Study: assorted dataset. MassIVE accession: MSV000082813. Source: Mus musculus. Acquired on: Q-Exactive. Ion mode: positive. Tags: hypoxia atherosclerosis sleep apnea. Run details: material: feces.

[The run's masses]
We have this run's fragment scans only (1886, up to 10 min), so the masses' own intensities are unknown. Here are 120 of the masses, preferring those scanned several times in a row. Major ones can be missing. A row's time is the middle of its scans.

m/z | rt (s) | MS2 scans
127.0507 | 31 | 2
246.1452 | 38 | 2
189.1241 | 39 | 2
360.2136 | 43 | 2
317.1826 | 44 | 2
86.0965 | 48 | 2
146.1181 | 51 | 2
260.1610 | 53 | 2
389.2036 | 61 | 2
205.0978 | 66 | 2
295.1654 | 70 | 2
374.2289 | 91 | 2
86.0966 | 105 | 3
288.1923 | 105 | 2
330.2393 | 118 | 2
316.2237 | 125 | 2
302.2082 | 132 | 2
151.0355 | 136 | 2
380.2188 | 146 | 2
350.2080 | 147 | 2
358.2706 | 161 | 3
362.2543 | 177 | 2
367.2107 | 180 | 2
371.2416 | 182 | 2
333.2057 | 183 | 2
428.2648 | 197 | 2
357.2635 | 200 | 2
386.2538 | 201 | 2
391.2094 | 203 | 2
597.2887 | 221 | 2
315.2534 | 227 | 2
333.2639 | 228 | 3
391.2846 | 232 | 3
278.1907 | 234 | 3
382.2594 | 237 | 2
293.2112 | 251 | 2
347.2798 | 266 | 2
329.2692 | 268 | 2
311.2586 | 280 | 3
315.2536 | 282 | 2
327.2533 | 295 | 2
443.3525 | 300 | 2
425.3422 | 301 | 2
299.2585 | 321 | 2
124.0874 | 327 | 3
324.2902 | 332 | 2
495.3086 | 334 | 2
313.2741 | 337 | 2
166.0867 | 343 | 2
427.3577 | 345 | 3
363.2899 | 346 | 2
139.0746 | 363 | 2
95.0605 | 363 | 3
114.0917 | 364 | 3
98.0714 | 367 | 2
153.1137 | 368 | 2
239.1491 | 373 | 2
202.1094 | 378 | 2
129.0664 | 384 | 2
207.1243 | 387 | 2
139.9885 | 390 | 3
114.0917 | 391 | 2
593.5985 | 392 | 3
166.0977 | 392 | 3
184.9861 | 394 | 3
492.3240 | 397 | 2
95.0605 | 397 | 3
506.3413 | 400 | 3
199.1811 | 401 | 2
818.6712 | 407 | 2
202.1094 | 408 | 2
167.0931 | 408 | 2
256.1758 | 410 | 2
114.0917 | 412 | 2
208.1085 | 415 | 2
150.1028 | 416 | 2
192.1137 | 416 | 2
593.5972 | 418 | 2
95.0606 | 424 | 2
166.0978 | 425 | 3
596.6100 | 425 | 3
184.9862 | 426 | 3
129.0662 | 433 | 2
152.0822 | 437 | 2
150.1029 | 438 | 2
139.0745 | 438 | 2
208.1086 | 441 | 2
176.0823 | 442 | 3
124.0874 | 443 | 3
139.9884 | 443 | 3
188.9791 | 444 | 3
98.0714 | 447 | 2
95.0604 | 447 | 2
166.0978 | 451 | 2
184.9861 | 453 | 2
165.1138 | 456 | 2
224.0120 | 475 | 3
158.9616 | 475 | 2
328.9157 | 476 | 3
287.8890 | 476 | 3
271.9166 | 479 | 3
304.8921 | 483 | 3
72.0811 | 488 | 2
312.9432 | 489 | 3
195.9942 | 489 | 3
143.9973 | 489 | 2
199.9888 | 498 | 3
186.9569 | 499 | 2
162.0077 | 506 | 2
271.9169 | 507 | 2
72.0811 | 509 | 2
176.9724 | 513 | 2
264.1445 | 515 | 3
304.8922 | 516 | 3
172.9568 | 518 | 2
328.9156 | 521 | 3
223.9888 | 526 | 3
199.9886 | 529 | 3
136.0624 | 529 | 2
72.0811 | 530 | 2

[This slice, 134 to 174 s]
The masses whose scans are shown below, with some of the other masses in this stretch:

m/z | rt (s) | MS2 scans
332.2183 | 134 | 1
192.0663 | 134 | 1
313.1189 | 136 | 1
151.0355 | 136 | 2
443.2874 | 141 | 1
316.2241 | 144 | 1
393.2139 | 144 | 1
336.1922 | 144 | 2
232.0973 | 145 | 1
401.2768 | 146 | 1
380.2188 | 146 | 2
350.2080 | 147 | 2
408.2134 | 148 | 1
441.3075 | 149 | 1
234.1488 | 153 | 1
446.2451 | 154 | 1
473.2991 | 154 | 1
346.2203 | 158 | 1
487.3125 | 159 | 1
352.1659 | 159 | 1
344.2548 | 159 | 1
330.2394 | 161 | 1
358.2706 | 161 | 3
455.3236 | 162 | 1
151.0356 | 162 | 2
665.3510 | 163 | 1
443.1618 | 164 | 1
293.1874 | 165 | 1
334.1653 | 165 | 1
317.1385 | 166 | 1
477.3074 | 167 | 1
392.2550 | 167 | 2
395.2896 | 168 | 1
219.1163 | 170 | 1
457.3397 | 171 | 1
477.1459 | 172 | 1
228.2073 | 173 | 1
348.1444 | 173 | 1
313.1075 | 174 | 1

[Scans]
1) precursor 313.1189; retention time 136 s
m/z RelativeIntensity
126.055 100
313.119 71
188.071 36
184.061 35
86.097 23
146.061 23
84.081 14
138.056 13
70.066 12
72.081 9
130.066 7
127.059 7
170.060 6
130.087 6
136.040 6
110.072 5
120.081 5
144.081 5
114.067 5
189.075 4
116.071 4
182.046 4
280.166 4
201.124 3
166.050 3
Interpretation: C17H17N2O4+; most likely C17H16N2O4 as [M+H]+. No structure assigned.
Structure candidates for C17H16N2O4 [M+H]+, most likely first: 0.50 Calipyridone C, Cc1cc(O)cc(=O)n1C(Cc1c[nH]c2ccccc12)C(=O)O; 0.03 2-(2,6-dihydroxyanilino)-3-(1H-indol-3-yl)propanoic acid, O=C(O)C(Cc1c[nH]c2ccccc12)Nc1c(O)cccc1O; 0.47 not listed
Assigned peaks: 70.066 C4H8N+; 72.081 C4H10N+; 84.081 C5H10N+; 120.081 C8H10N+; 126.055 C6H8NO2+; 130.066 C9H8N+; 136.040 C7H6NO2+; 138.056 C7H8NO2+; 144.081 C10H10N+; 146.061 C9H8NO+; 170.060 C11H8NO+; 184.061 C8H10NO4+; 188.071 C11H10NO2+; 313.119 precursor

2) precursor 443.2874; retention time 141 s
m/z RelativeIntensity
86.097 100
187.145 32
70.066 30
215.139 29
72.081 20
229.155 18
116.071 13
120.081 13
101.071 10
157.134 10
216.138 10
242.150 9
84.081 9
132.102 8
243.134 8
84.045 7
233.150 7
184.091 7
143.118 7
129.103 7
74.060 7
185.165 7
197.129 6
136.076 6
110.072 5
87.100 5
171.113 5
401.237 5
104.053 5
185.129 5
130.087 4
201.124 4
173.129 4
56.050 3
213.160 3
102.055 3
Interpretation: C21H39N4O6+; most likely C21H38N4O6 as [M+H]+. No structure assigned.
Assigned peaks: 70.066 C4H8N+; 72.081 C4H10N+; 74.060 C3H8NO+; 84.045 C4H6NO+; 84.081 C5H10N+; 86.097 C5H12N+; 101.071 C4H9N2O+; 110.072 C5H8N3+; 116.071 C5H10NO2+; 120.081 C8H10N+; 129.103 C6H13N2O+; 130.087 C6H12NO2+; 132.102 C6H14NO2+; 136.076 C8H10NO+; 143.118 C7H15N2O+; 157.134 C8H17N2O+; 171.113 C8H15N2O2+; 185.129 C9H17N2O2+; 185.165 C10H21N2O+; 187.145 C9H19N2O2+; 197.129 C10H17N2O2+; 215.139 C10H19N2O3+; 216.138 C14H18NO+; 229.155 C11H21N2O3+; 233.150 C10H21N2O4+; 242.150 C11H20N3O3+; 243.134 C11H19N2O4+

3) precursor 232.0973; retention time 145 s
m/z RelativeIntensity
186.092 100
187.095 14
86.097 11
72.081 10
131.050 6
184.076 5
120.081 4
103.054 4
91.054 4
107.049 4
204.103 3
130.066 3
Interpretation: The ion is C13H14NO3+.
Structure candidates for C13H13NO3 [M+H]+, most likely first: 0.08 O=C(O)C(Cc1ccccc1)N1CC=CC1=O (in silico); 0.04 2-(furan-2-ylamino)-3-phenylpropanoic acid, O=C(O)C(Cc1ccccc1)Nc1ccco1; 0.88 not listed
Assigned peaks: 120.081 C8H10N+; 131.050 C9H7O+; 184.076 C12H10NO+ loss of CH4O2; 186.092 C12H12NO+ loss of CH2O2

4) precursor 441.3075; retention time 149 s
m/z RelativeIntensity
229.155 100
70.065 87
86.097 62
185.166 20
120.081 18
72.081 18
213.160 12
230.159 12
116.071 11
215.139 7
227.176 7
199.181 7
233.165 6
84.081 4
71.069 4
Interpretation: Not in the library, but it fragments like diprotin A (CCC(C)C(N)C(=O)N1CCCC1C(=O)NC(C(=O)O)C(C)CC) offset by +99.0684 = +C5H9NO. So [M+H]+ of C22H40N4O5. Treat the relationship as a lead only.
Assigned peaks: 70.065 C4H8N+; 72.081 C4H10N+; 84.081 C5H10N+; 86.097 C5H12N+; 116.071 C5H10NO2+; 185.166 C10H21N2O+; 215.139 C10H19N2O3+; 229.155 C11H21N2O3+

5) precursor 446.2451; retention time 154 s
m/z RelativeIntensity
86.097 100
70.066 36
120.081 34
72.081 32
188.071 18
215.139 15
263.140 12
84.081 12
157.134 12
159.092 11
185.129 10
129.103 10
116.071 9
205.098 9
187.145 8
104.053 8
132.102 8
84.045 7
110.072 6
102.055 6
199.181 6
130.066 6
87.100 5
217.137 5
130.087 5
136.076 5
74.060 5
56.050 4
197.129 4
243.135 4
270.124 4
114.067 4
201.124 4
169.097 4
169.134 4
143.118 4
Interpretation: By mass alone: 159.092 C10H11N2+, 157.134 C8H17N2O+, 132.102 C6H14NO2+, 130.066 C9H8N+, 129.103 C6H13N2O+, 120.081 C8H10N+, 116.071 C5H10NO2+, 110.072 C5H8N3+, 102.055 C4H8NO2+, 86.097 C5H12N+, 84.081 C5H10N+, 84.045 C4H6NO+, 72.081 C4H10N+, 70.066 C4H8N+. Possible markers: 120.081 (phenylalanine immonium), 86.097 (leucine or isoleucine immonium), 70.066 (proline immonium). Candidate ion formulas, none certain: C27H32N3O3+ 0.32. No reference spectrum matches.

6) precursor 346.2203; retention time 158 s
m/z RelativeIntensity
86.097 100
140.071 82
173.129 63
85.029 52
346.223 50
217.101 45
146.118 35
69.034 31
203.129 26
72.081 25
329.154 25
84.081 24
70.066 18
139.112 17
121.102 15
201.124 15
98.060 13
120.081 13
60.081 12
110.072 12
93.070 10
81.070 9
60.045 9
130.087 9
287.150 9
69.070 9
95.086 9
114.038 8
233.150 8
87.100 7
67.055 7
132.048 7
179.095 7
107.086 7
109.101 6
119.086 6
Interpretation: By mass alone: 173.129 C8H17N2O2+, 146.118 C7H16NO2+, 140.071 C7H10NO2+, 139.112 C9H15O+, 130.087 C6H12NO2+, 121.102 C9H13+, 120.081 C8H10N+, 119.086 C9H11+, 110.072 C5H8N3+, 109.101 C8H13+, 107.086 C8H11+, 98.060 C5H8NO+, 95.086 C7H11+, 93.070 C7H9+, 86.097 C5H12N+, 85.029 C4H5O2+, 84.081 C5H10N+, 81.070 C6H9+, 72.081 C4H10N+, 70.066 C4H8N+, 69.070 C5H9+, 69.034 C4H5O+, 67.055 C5H7+, 60.081 C3H10N+, 60.045 C2H6NO+. Possible markers: 86.097 (leucine or isoleucine immonium), 85.029 (the acylcarnitine marker), 84.081 (lysine or pipecolate immonium). No formula scored well. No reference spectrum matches.

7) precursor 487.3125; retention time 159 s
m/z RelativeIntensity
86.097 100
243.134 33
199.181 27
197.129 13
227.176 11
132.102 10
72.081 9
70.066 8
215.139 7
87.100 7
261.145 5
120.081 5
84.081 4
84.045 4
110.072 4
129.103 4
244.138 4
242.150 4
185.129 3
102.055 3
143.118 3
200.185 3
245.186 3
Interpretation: The ion is C23H43N4O7+.
Assigned peaks: 70.066 C4H8N+; 72.081 C4H10N+; 84.045 C4H6NO+; 84.081 C5H10N+; 86.097 C5H12N+; 120.081 C8H10N+; 132.102 C6H14NO2+; 197.129 C10H17N2O2+; 199.181 C11H23N2O+; 215.139 C10H19N2O3+; 227.176 C12H23N2O2+; 243.134 C11H19N2O4+; 261.145 C11H21N2O5+

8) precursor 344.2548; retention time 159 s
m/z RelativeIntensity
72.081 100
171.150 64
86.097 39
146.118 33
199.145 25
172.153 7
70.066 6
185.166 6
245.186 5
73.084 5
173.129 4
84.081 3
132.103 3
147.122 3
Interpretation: C17H34N3O4+; most likely C17H33N3O4 as [M+H]+. No structure assigned. Likely class: Polypeptides.
Structure candidates for C17H33N3O4 [M+H]+, most likely first: 0.10 CCC(C)C(NC(=O)C(NC(=O)C(N)C(C)C)C(C)C)C(=O)OC (in silico); 0.90 not listed
Assigned peaks: 70.066 C4H8N+; 72.081 C4H10N+; 86.097 C5H12N+; 146.118 C7H16NO2+; 171.150 C9H19N2O+; 173.129 C8H17N2O2+; 185.166 C10H21N2O+; 199.145 C10H19N2O2+; 245.186 C12H25N2O3+ loss of C5H9NO

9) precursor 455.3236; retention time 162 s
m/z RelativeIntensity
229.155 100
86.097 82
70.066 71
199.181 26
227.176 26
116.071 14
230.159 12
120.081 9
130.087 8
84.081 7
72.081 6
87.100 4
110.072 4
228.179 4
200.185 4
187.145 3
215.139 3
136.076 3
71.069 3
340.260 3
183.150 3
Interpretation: C23H43N4O5+; most likely C23H42N4O5 as [M+H]+. No structure assigned. Likely class: Polypeptides.
Assigned peaks: 70.066 C4H8N+; 72.081 C4H10N+; 84.081 C5H10N+; 86.097 C5H12N+; 116.071 C5H10NO2+; 120.081 C8H10N+; 130.087 C6H12NO2+; 199.181 C11H23N2O+; 227.176 C12H23N2O2+; 229.155 C11H21N2O3+

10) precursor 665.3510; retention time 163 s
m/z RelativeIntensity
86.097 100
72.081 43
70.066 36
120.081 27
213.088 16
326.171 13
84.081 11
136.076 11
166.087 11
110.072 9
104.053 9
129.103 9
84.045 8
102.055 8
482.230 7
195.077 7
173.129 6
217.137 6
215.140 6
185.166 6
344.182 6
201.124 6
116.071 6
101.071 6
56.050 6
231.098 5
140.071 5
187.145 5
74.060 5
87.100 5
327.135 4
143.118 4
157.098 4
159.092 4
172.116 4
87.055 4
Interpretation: C31H49N6O10+; most likely C31H48N6O10 as [M+H]+. No structure assigned.
Structure candidates for C31H48N6O10 [M+H]+, most likely first: 0.10 CCC(C)C(NC(=O)C(NC(=O)C(N)CCC(=O)O)C(C)O)C(=O)NC(C(=O)NCC(=O)NC(Cc1ccccc1)C(=O)O)C(C)C (in silico); 0.90 not listed
Assigned peaks: 56.050 C3H6N+; 70.066 C4H8N+; 72.081 C4H10N+; 74.060 C3H8NO+; 84.045 C4H6NO+; 84.081 C5H10N+; 86.097 C5H12N+; 87.055 C3H7N2O+; 101.071 C4H9N2O+; 102.055 C4H8NO2+; 110.072 C5H8N3+; 116.071 C5H10NO2+; 120.081 C8H10N+; 129.103 C6H13N2O+; 136.076 C8H10NO+; 140.071 C7H10NO2+; 143.118 C7H15N2O+; 157.098 C7H13N2O2+; 159.092 C10H11N2+; 166.087 C9H12NO2+; 173.129 C8H17N2O2+; 185.166 C10H21N2O+; 187.145 C9H19N2O2+; 195.077 C9H11N2O3+; 201.124 C9H17N2O3+; 213.088 C9H13N2O4+; 215.140 C10H19N2O3+; 231.098 C9H15N2O5+; 326.171 C15H24N3O5+; 327.135 C18H19N2O4+; 344.182 C15H26N3O6+

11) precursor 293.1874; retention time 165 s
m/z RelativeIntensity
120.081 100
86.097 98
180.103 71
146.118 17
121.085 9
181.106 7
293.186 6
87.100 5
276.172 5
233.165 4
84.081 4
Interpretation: Tentatively COC(=O)C(Cc1ccccc1)NC(=O)C(N)CC(C)C or a related isomer (C16H24N2O3, [M+H]+). Likely class: Carboxylic acids and derivatives.
Assigned peaks: 86.097 C5H12N+; 120.081 C8H10N+; 146.118 C7H16NO2+; 180.103 C10H14NO2+; 293.186 precursor

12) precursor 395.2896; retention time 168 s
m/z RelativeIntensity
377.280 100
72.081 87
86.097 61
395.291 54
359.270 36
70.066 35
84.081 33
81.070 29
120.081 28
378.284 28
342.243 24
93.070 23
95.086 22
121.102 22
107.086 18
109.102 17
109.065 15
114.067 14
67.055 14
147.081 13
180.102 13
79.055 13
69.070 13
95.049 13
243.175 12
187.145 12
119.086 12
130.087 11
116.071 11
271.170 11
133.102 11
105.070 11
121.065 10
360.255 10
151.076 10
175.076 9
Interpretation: C22H39N2O4+; most likely C22H38N2O4 as [M+H]+. No structure assigned.
Assigned peaks: 67.055 C5H7+; 69.070 C5H9+; 70.066 C4H8N+; 72.081 C4H10N+; 79.055 C6H7+; 81.070 C6H9+; 84.081 C5H10N+; 86.097 C5H12N+; 93.070 C7H9+; 95.049 C6H7O+; 95.086 C7H11+; 105.070 C8H9+; 107.086 C8H11+; 109.065 C7H9O+; 109.102 C8H13+; 116.071 C5H10NO2+; 119.086 C9H11+; 120.081 C8H10N+; 121.065 C8H9O+; 121.102 C9H13+; 130.087 C6H12NO2+; 133.102 C10H13+; 147.081 C10H11O+; 151.076 C9H11O2+; 175.076 C11H11O2+; 180.102 C10H14NO2+; 187.145 C9H19N2O2+; 342.243 C22H32NO2+ loss of 2 H2O + NH3; 359.270 C22H35N2O2+ loss of 2 H2O; 360.255 C22H34NO3+ loss of H2O + NH3; 377.280 C22H37N2O3+ loss of H2O; 395.291 precursor

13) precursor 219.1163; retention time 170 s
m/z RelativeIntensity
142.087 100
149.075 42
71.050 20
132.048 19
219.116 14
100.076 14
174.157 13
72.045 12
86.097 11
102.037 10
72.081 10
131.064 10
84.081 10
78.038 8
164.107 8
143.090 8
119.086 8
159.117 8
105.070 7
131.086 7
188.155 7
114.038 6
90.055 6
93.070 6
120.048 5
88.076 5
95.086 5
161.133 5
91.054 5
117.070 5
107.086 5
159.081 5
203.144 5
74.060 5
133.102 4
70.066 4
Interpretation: C9H19N2O2S+; most likely C9H18N2O2S as [M+H]+. No structure assigned.
Structure candidates for C9H18N2O2S [M+H]+, most likely first: 0.18 N-[3-oxo-3-(2-sulfanylethylamino)propyl]butanamide, CCCC(=O)NCCC(=O)NCCS; 0.05 CC(C)C(=O)NCCC(=O)NCCS (in silico); 0.77 not listed
Assigned peaks: 70.066 C4H8N+; 71.050 C4H7O+; 72.045 C3H6NO+; 72.081 C4H10N+; 74.060 C3H8NO+; 78.038 C2H8NS+; 84.081 C5H10N+; 86.097 C5H12N+; 88.076 C4H10NO+; 90.055 C3H8NO2+; 91.054 C7H7+; 93.070 C7H9+; 95.086 C7H11+; 100.076 C5H10NO+; 102.037 C4H8NS+; 105.070 C8H9+; 107.086 C8H11+; 114.038 C5H8NS+; 117.070 C9H9+; 119.086 C9H11+; 120.048 C4H10NOS+ loss of C5H9NO; 131.064 C5H11N2S+ loss of C4H8O2; 132.048 C5H10NOS+ loss of C4H9NO; 142.087 C7H12NO2+ loss of C2H7NS; 149.075 C5H13N2OS+ loss of C4H6O; 219.116 precursor

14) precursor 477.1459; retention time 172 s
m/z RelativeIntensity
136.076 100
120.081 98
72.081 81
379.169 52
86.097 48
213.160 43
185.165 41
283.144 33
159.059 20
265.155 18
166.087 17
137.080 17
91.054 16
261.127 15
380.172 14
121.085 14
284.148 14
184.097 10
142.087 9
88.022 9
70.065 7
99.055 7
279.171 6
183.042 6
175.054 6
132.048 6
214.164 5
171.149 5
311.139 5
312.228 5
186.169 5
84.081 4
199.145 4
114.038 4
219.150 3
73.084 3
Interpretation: C19H30N2O8PS+; most likely C19H29N2O8PS as [M+H]+. No structure assigned. Likely class: Carboxylic acids and derivatives.
Structure candidates for C19H29N2O8PS [M+H]+, most likely first: 0.22 CC(C)(COP(=O)(O)O)C(O)C(=O)NCCC(=O)NCCSC(=O)Cc1ccccc1 (in silico); 0.78 not listed
Assigned peaks: 70.065 C4H8N+; 72.081 C4H10N+; 84.081 C5H10N+; 86.097 C5H12N+; 88.022 C3H6NS+; 91.054 C7H7+; 99.055 C4H7N2O+; 120.081 C8H10N+; 132.048 C5H10NOS+; 136.076 C8H10NO+; 142.087 C7H12NO2+; 159.059 C6H11N2OS+; 166.087 C9H12NO2+; 171.149 C9H19N2O+; 183.042 C5H12O5P+; 184.097 C9H14NO3+; 185.165 C10H21N2O+; 213.160 C11H21N2O2+; 261.127 C11H21N2O3S+; 265.155 C14H21N2O3+; 279.171 C15H23N2O3+; 283.144 C17H19N2O2+; 311.139 C18H19N2O3+; 379.169 C19H27N2O4S+ loss of H3PO4

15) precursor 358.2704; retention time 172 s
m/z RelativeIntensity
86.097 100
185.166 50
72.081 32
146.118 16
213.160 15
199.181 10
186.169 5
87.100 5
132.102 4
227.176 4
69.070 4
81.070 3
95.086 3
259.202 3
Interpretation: C18H36N3O4+; most likely C18H35N3O4 as [M+H]+. No structure assigned. Likely class: Polypeptides.
Assigned peaks: 72.081 C4H10N+; 86.097 C5H12N+; 132.102 C6H14NO2+; 146.118 C7H16NO2+; 185.166 C10H21N2O+; 199.181 C11H23N2O+; 213.160 C11H21N2O2+; 227.176 C12H23N2O2+

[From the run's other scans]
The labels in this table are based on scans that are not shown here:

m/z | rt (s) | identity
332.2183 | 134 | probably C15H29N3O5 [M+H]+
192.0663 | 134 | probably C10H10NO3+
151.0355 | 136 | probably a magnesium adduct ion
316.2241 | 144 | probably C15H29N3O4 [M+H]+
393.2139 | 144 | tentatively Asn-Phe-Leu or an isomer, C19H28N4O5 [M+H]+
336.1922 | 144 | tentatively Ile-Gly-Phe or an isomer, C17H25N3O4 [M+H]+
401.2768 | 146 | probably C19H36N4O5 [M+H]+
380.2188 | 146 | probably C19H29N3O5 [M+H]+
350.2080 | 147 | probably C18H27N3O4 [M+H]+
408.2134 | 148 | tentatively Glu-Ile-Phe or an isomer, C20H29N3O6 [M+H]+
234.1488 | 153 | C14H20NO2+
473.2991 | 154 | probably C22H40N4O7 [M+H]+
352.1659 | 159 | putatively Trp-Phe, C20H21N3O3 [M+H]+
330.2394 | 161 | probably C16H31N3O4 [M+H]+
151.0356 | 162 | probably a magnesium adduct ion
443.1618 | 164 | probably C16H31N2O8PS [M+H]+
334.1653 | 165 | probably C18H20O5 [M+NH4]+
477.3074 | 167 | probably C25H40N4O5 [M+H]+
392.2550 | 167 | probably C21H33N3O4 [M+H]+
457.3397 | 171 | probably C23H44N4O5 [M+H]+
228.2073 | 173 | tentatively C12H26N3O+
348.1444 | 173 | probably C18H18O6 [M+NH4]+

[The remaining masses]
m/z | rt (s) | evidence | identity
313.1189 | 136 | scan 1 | probably C17H16N2O4 [M+H]+
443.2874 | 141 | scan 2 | probably C21H38N4O6 [M+H]+
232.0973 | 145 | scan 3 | C13H14NO3+
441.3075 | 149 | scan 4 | probably C22H40N4O5 [M+H]+
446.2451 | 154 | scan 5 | unassigned
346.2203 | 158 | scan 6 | unassigned
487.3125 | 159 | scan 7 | C23H43N4O7+
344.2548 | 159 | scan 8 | probably C17H33N3O4 [M+H]+
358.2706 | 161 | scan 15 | probably C18H35N3O4 [M+H]+
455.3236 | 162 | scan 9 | probably C23H42N4O5 [M+H]+
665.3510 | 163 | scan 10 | probably C31H48N6O10 [M+H]+
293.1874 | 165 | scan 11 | tentatively COC(=O)C(Cc1ccccc1)NC(=O)C(N)CC(C)C or an isomer, C16H24N2O3 [M+H]+
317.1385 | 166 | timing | probably [M+H]+ of the molecule that gives 334.1653 (C18H20O5)
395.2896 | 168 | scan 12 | probably C22H38N2O4 [M+H]+
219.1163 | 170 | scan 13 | probably C9H18N2O2S [M+H]+
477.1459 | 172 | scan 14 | probably C19H29N2O8PS [M+H]+
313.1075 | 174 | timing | probably [M+H-H2O]+ of the molecule that gives 348.1444 (C18H18O6)

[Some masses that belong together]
- At 165 s, 2 masses probably come from one molecule, C18H20O5: 334.1653 [M+NH4]+ and 317.1385 [M+H]+.
- At 173 s, 2 masses probably come from one molecule, C18H18O6: 348.1444 [M+NH4]+ and 313.1075 [M+H-H2O]+.